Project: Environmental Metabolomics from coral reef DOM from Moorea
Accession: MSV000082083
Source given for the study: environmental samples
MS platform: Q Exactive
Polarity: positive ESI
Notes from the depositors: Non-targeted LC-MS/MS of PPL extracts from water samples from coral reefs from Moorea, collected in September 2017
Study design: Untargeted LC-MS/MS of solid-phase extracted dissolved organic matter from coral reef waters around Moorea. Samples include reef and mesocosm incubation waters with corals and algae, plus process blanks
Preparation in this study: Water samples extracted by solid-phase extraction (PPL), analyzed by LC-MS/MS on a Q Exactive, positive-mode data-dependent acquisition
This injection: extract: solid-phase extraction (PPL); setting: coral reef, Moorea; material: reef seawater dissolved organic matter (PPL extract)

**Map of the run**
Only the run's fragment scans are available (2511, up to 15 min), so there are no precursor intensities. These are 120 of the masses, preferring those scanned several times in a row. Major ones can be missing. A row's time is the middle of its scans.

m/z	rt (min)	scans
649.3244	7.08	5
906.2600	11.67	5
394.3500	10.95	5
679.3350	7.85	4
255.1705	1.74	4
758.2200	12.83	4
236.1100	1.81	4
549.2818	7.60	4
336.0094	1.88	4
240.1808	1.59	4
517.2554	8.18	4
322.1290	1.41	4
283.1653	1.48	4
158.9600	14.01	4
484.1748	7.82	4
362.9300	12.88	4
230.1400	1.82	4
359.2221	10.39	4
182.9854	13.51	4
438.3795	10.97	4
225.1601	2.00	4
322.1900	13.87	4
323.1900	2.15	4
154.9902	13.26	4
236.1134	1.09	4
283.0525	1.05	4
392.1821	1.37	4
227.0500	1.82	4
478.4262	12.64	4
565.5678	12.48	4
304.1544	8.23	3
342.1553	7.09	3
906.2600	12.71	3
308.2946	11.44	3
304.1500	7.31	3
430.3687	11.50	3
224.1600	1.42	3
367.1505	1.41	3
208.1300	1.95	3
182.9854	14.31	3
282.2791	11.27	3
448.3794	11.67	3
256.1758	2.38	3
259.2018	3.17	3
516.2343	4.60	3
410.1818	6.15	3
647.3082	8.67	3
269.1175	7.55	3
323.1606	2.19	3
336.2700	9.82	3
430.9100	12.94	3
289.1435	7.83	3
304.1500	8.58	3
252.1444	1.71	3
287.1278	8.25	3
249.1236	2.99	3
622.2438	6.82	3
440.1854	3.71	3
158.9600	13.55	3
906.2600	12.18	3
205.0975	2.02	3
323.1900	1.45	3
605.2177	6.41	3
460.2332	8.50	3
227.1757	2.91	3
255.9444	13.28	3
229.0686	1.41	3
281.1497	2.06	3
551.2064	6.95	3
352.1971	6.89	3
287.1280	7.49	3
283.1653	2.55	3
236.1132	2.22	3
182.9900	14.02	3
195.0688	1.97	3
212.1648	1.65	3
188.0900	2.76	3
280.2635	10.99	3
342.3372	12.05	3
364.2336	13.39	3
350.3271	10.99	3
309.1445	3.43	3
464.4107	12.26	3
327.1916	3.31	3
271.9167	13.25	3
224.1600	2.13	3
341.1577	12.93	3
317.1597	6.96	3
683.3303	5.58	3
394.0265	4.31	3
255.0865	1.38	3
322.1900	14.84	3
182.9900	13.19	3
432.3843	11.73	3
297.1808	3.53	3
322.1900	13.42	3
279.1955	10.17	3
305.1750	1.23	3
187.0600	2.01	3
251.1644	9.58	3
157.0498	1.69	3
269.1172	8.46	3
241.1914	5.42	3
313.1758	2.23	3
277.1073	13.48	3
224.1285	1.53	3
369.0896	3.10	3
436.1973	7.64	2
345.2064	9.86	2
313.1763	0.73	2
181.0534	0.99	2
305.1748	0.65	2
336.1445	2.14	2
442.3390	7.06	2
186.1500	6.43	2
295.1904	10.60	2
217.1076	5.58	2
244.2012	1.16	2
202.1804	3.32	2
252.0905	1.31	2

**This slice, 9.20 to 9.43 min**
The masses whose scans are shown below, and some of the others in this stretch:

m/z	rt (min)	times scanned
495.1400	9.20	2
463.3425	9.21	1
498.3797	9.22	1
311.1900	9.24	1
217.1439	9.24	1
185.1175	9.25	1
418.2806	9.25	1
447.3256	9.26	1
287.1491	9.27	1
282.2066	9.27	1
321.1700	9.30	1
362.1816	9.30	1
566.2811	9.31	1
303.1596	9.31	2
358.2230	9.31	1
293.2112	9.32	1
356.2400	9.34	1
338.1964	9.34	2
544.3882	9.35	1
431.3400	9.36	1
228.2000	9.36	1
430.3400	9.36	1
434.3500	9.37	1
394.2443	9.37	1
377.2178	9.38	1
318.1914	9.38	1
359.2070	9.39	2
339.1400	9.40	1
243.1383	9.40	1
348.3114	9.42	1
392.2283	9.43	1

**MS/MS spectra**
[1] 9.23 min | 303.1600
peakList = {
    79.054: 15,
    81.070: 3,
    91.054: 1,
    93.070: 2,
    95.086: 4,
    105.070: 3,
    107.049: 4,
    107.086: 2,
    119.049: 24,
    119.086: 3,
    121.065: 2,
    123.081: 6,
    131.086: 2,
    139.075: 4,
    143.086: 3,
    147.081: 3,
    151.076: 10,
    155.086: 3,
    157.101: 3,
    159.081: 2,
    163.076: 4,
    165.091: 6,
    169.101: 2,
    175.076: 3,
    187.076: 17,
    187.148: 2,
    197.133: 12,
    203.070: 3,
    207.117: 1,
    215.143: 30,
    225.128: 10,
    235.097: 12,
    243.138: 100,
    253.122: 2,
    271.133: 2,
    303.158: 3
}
Composition C18H23O4+; not identified further.
Peaks: 79.054 C6H7+; 95.086 C7H11+; 107.049 C7H7O+; 119.049 C8H7O+; 123.081 C8H11O+; 139.075 C8H11O2+; 151.076 C9H11O2+; 163.076 C10H11O2+; 165.091 C10H13O2+; 187.076 C12H11O2+; 197.133 C15H17+; 215.143 C15H19O+; 225.128 C16H17O+; 235.097 C13H15O4+; 243.138 C16H19O2+; 303.158 C18H23O4+ (precursor)

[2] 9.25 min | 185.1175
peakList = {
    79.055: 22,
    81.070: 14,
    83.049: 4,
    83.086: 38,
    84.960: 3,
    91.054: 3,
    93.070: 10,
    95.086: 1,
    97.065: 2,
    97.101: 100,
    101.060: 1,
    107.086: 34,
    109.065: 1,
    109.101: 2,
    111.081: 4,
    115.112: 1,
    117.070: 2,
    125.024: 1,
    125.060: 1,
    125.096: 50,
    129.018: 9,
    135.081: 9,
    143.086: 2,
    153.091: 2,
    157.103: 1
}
Composition C10H17O3+; not identified further.
Peaks: 79.055 C6H7+; 81.070 C6H9+; 83.086 C6H11+; 93.070 C7H9+; 97.101 C7H13+; 107.086 C8H11+; 111.081 C7H11O+; 125.096 C8H13O+; 135.081 C9H11O+

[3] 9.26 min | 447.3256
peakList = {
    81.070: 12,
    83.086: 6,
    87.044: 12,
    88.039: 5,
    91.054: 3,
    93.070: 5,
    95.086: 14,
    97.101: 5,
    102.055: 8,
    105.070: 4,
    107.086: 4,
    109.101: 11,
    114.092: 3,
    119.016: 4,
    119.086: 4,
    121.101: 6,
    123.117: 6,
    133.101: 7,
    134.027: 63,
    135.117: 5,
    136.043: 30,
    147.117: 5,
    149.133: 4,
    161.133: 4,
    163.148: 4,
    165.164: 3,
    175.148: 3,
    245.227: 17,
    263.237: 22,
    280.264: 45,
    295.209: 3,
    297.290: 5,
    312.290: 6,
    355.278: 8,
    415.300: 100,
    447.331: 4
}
Losses from the precursor: CH4O to 415.300. Fragments with one fitting formula: 147.117 C11H15+, 133.101 C10H13+, 123.117 C9H15+, 121.101 C9H13+, 109.101 C8H13+, 102.055 C4H8NO2+, 97.101 C7H13+, 95.086 C7H11+, 88.039 C3H6NO2+, 87.044 C4H7O2+, 83.086 C6H11+, 81.070 C6H9+. Formula candidates: C23H47N2O4S+ 0.33. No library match.

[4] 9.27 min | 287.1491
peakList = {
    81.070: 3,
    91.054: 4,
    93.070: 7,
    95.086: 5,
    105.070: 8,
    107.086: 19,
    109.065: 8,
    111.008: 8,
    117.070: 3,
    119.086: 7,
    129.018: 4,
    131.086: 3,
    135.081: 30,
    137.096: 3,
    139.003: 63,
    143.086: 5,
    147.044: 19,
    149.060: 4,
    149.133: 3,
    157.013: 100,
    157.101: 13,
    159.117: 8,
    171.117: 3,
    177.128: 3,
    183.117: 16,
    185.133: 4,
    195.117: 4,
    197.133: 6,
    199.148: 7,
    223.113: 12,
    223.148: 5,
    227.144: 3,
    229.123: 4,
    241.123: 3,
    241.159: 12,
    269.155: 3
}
Composition C14H23O6+; not identified further. Another ion of the same compound would help confirm this.
Peaks: 91.054 C7H7+; 93.070 C7H9+; 95.086 C7H11+; 105.070 C8H9+; 107.086 C8H11+; 109.065 C7H9O+; 111.008 C5H3O3+; 119.086 C9H11+; 129.018 C5H5O4+; 135.081 C9H11O+; 143.086 C11H11+; 147.044 C9H7O2+; 149.060 C9H9O2+; 157.013 C6H5O5+; 157.101 C12H13+; 159.117 C12H15+

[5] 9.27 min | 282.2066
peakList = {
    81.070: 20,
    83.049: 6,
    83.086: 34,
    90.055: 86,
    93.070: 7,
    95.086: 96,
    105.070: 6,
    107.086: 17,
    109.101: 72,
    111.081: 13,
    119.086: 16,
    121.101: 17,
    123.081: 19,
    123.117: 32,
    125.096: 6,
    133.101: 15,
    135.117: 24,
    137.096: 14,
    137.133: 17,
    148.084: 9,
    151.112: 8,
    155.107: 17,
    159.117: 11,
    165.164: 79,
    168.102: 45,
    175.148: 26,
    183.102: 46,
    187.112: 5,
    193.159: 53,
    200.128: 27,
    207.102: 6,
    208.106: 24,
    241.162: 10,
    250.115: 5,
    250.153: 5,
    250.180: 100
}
Composition C16H28NO3+; not identified further. Class: Carboxylic acids and derivatives.
Peaks: 81.070 C6H9+; 83.049 C5H7O+; 83.086 C6H11+; 90.055 C3H8NO2+; 93.070 C7H9+; 95.086 C7H11+; 105.070 C8H9+; 107.086 C8H11+; 109.101 C8H13+; 111.081 C7H11O+; 119.086 C9H11+; 121.101 C9H13+; 123.081 C8H11O+; 123.117 C9H15+; 125.096 C8H13O+; 133.101 C10H13+; 135.117 C10H15+; 137.096 C9H13O+; 137.133 C10H17+; 151.112 C10H15O+; 155.107 C9H15O2+; 165.164 C12H21+; 168.102 C9H14NO2+; 175.148 C13H19+; 183.102 C10H15O3+; 187.112 C13H15O+; 193.159 C13H21O+; 200.128 C10H18NO3+; 250.180 C15H24NO2+

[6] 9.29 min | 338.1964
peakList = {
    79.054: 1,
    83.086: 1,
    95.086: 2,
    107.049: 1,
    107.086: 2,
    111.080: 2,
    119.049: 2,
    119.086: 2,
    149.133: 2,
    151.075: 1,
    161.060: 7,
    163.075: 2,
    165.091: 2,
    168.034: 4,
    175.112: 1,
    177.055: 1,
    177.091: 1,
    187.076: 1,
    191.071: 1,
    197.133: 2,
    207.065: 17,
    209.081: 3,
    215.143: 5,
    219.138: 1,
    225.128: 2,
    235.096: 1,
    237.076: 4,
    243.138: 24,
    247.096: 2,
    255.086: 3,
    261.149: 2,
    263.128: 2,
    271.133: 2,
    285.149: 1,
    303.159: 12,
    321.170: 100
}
Likely formula C18H24O5 ([M+NH4]+, ion C18H28NO5+).
Peaks: 161.060 C10H9O2+; 207.065 C11H11O4+; 215.143 C15H19O+; 243.138 C16H19O2+; 303.159 C18H23O4+; 321.170 C18H25O5+

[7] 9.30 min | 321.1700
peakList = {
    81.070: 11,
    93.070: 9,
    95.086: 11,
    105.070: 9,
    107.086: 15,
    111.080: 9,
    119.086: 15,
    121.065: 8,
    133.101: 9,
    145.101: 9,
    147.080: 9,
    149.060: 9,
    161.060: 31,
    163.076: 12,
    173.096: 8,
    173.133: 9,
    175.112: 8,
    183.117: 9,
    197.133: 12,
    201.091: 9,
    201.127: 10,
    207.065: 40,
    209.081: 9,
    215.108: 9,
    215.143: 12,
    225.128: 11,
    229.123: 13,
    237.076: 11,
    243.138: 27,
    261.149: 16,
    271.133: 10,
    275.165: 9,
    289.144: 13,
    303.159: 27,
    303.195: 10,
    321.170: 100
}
Composition C18H25O5+; not identified further.
Peaks: 81.070 C6H9+; 93.070 C7H9+; 95.086 C7H11+; 105.070 C8H9+; 107.086 C8H11+; 111.080 C7H11O+; 119.086 C9H11+; 121.065 C8H9O+; 133.101 C10H13+; 145.101 C11H13+; 147.080 C10H11O+; 149.060 C9H9O2+; 161.060 C10H9O2+; 163.076 C10H11O2+; 173.096 C12H13O+; 173.133 C13H17+; 175.112 C12H15O+; 183.117 C14H15+; 197.133 C15H17+; 201.091 C13H13O2+; 201.127 C14H17O+; 207.065 C11H11O4+; 209.081 C11H13O4+; 215.108 C14H15O2+; 215.143 C15H19O+; 225.128 C16H17O+; 229.123 C15H17O2+; 237.076 C12H13O5+; 243.138 C16H19O2+; 261.149 C16H21O3+; 271.133 C17H19O3+; 275.165 C17H23O3+; 289.144 C17H21O4+; 303.159 C18H23O4+; 321.170 C18H25O5+ (precursor)

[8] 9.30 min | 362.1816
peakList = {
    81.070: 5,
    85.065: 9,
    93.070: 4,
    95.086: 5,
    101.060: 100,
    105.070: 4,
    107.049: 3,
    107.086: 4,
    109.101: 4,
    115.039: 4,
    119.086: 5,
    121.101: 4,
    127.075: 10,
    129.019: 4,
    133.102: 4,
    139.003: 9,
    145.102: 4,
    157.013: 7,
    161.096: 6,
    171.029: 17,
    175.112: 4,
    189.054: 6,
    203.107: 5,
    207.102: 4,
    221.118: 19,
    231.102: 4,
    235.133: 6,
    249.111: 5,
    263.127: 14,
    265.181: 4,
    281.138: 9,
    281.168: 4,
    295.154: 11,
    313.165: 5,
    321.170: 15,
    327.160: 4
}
Formula candidates: C16H28NO8+ 0.82. If right, neutral C16H24O8, [M+NH4]+. Under C16H28NO8+: fragment formulas: 281.138 C15H21O5+, 263.127 C15H19O4+, 235.133 C14H19O3+, 221.118 C13H17O3+, 203.107 C13H15O2+, 189.054 C11H9O3+, 171.029 C7H7O5+, 161.096 C11H13O+, 157.013 C6H5O5+, 145.102 C11H13+, 127.075 C7H11O2+, 121.101 C9H13+, 119.086 C9H11+, 109.101 C8H13+, 101.060 C5H9O2+, 95.086 C7H11+, 93.070 C7H9+, 85.065 C5H9O+, 81.070 C6H9+. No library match.

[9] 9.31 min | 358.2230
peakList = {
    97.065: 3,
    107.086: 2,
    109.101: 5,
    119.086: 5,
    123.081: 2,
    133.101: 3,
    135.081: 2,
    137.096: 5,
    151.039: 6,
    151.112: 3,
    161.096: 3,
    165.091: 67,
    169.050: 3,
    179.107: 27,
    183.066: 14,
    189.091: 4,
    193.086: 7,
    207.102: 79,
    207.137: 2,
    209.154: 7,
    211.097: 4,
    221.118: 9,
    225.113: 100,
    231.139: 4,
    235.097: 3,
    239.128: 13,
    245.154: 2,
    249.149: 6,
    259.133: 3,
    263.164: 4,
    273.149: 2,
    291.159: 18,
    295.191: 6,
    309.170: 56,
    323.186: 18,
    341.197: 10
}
Likely formula C18H28O6 ([M+NH4]+, ion C18H32NO6+).
Peaks: 109.101 C8H13+; 119.086 C9H11+; 137.096 C9H13O+; 151.039 C8H7O3+; 165.091 C10H13O2+; 179.107 C11H15O2+; 183.066 C9H11O4+; 189.091 C12H13O2+; 193.086 C11H13O3+; 209.154 C13H21O2+; 225.113 C12H17O4+; 239.128 C13H19O4+; 249.149 C15H21O3+; 263.164 C16H23O3+; 291.159 C17H23O4+; 295.191 C17H27O4+; 309.170 C17H25O5+; 323.186 C18H27O5+; 341.197 C18H29O6+

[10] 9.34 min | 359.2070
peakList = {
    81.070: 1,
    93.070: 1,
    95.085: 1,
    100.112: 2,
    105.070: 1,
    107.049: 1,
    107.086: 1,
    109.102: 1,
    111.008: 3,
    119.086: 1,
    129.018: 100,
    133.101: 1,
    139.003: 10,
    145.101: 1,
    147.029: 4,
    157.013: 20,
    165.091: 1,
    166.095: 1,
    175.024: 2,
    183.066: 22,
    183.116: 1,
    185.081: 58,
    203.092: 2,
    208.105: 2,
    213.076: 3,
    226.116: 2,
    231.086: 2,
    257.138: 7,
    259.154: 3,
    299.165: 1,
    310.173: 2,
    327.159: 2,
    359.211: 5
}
Composition C18H31O7+; not identified further. Class: Carboxylic acids and derivatives.
Peaks: 129.018 C5H5O4+; 157.013 C6H5O5+; 183.066 C9H11O4+; 185.081 C9H13O4+; 257.138 C13H21O5+; 359.211 C18H31O7+ (precursor)

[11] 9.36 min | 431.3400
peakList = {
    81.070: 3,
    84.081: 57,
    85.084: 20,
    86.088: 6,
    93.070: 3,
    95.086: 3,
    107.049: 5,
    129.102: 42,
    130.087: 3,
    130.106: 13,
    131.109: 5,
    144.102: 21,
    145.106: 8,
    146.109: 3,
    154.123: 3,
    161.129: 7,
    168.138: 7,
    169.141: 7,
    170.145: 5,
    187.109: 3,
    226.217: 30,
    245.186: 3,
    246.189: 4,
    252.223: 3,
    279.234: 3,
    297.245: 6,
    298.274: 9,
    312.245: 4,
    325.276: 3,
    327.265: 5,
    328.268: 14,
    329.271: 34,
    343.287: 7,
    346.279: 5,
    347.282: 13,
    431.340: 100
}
Fragments with one fitting formula: 161.129 C7H17N2O2+, 144.102 C7H14NO2+, 129.102 C6H13N2O+, 107.049 C7H7O+, 95.086 C7H11+, 84.081 C5H10N+, 81.070 C6H9+. Often a marker: 84.081 (lysine or pipecolate immonium); isomers are possible. Formula candidates: C25H43N4O2+ 0.27. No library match.

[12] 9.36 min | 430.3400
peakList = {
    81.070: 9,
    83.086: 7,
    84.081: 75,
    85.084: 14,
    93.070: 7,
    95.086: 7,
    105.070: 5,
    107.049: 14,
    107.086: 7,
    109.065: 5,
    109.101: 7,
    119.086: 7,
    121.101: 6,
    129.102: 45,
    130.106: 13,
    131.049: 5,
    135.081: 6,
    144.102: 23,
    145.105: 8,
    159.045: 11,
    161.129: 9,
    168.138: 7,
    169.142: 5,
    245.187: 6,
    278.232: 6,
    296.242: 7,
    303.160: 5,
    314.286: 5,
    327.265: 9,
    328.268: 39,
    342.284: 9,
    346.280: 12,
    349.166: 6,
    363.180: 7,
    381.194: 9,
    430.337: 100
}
Fragments with one fitting formula: 161.129 C7H17N2O2+, 144.102 C7H14NO2+, 135.081 C9H11O+, 129.102 C6H13N2O+, 121.101 C9H13+, 119.086 C9H11+, 109.101 C8H13+, 109.065 C7H9O+, 107.086 C8H11+, 107.049 C7H7O+, 105.070 C8H9+, 95.086 C7H11+, 93.070 C7H9+, 84.081 C5H10N+, 83.086 C6H11+, 81.070 C6H9+. Often a marker: 84.081 (lysine or pipecolate immonium); isomers are possible. No confident formula. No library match.

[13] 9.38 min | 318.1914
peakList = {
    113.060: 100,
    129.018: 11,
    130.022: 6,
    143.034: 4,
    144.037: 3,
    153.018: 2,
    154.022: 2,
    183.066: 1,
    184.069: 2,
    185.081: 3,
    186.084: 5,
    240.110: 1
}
Tentative composition C15H28NO6+.
Peaks: 113.060 C6H9O2+; 129.018 C5H5O4+; 143.034 C6H7O4+

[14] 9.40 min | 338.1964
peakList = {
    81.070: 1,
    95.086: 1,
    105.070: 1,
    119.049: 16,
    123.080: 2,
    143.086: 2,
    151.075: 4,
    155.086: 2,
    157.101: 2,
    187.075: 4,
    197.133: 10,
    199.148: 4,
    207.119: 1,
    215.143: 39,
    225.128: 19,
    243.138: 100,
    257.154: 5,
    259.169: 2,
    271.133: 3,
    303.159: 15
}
Likely formula C18H24O5 ([M+NH4]+, ion C18H28NO5+).
Peaks: 119.049 C8H7O+; 197.133 C15H17+; 215.143 C15H19O+; 225.128 C16H17O+; 243.138 C16H19O2+; 257.154 C17H21O2+; 303.159 C18H23O4+

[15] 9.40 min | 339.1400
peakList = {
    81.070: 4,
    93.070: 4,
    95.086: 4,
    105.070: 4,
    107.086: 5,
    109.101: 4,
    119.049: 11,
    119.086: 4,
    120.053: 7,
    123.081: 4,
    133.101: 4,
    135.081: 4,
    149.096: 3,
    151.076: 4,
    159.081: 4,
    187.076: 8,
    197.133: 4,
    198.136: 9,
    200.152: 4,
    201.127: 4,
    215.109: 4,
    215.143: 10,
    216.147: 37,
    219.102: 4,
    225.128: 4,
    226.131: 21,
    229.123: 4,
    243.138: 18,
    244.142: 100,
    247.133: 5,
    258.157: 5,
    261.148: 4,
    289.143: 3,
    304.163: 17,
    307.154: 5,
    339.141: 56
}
Formula candidates: C12H23N2O9+ 0.27. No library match.

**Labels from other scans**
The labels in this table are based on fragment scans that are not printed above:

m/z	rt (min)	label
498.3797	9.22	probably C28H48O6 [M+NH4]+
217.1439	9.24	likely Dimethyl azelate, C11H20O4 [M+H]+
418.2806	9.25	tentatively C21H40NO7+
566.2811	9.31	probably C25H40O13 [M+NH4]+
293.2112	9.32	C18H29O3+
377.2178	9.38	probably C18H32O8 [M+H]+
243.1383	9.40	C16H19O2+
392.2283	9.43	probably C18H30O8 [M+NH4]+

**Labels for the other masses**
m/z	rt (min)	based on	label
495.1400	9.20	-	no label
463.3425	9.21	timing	probably [M+H-H2O]+ of the molecule that gives 498.3797 (C28H48O6)
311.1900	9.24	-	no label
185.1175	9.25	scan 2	C10H17O3+
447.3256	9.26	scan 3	no label
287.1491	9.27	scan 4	probably C14H23O6+
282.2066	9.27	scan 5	C16H28NO3+
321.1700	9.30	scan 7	C18H25O5+
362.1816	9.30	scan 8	no label
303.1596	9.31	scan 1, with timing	probably [M+H-H2O]+ of the molecule that gives 338.1964 (C18H24O5)
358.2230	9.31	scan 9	probably C18H28O6 [M+NH4]+
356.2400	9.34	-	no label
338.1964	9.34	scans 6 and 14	probably C18H24O5 [M+NH4]+
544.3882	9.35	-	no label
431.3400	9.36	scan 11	no label
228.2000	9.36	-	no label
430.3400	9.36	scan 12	no label
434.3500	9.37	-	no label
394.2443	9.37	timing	probably [M+NH4]+ of the molecule that gives 377.2178 (C18H32O8)
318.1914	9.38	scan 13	tentatively C15H28NO6+
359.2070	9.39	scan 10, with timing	probably [M+H-H2O]+ of the molecule that gives 377.2178 (C18H32O8)
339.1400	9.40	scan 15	no label
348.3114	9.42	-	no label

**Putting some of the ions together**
- At 9.22 min, 2 masses probably come from one molecule, C28H48O6: 498.3797 [M+NH4]+ and 463.3425 [M+H-H2O]+.
- At 9.34 min, 2 masses probably come from one molecule, C18H24O5: 338.1964 [M+NH4]+ and 303.1596 [M+H-H2O]+.
- At 9.38 min, 3 masses probably come from one molecule, C18H32O8: 377.2178 [M+H]+, 394.2443 [M+NH4]+ and 359.2070 [M+H-H2O]+.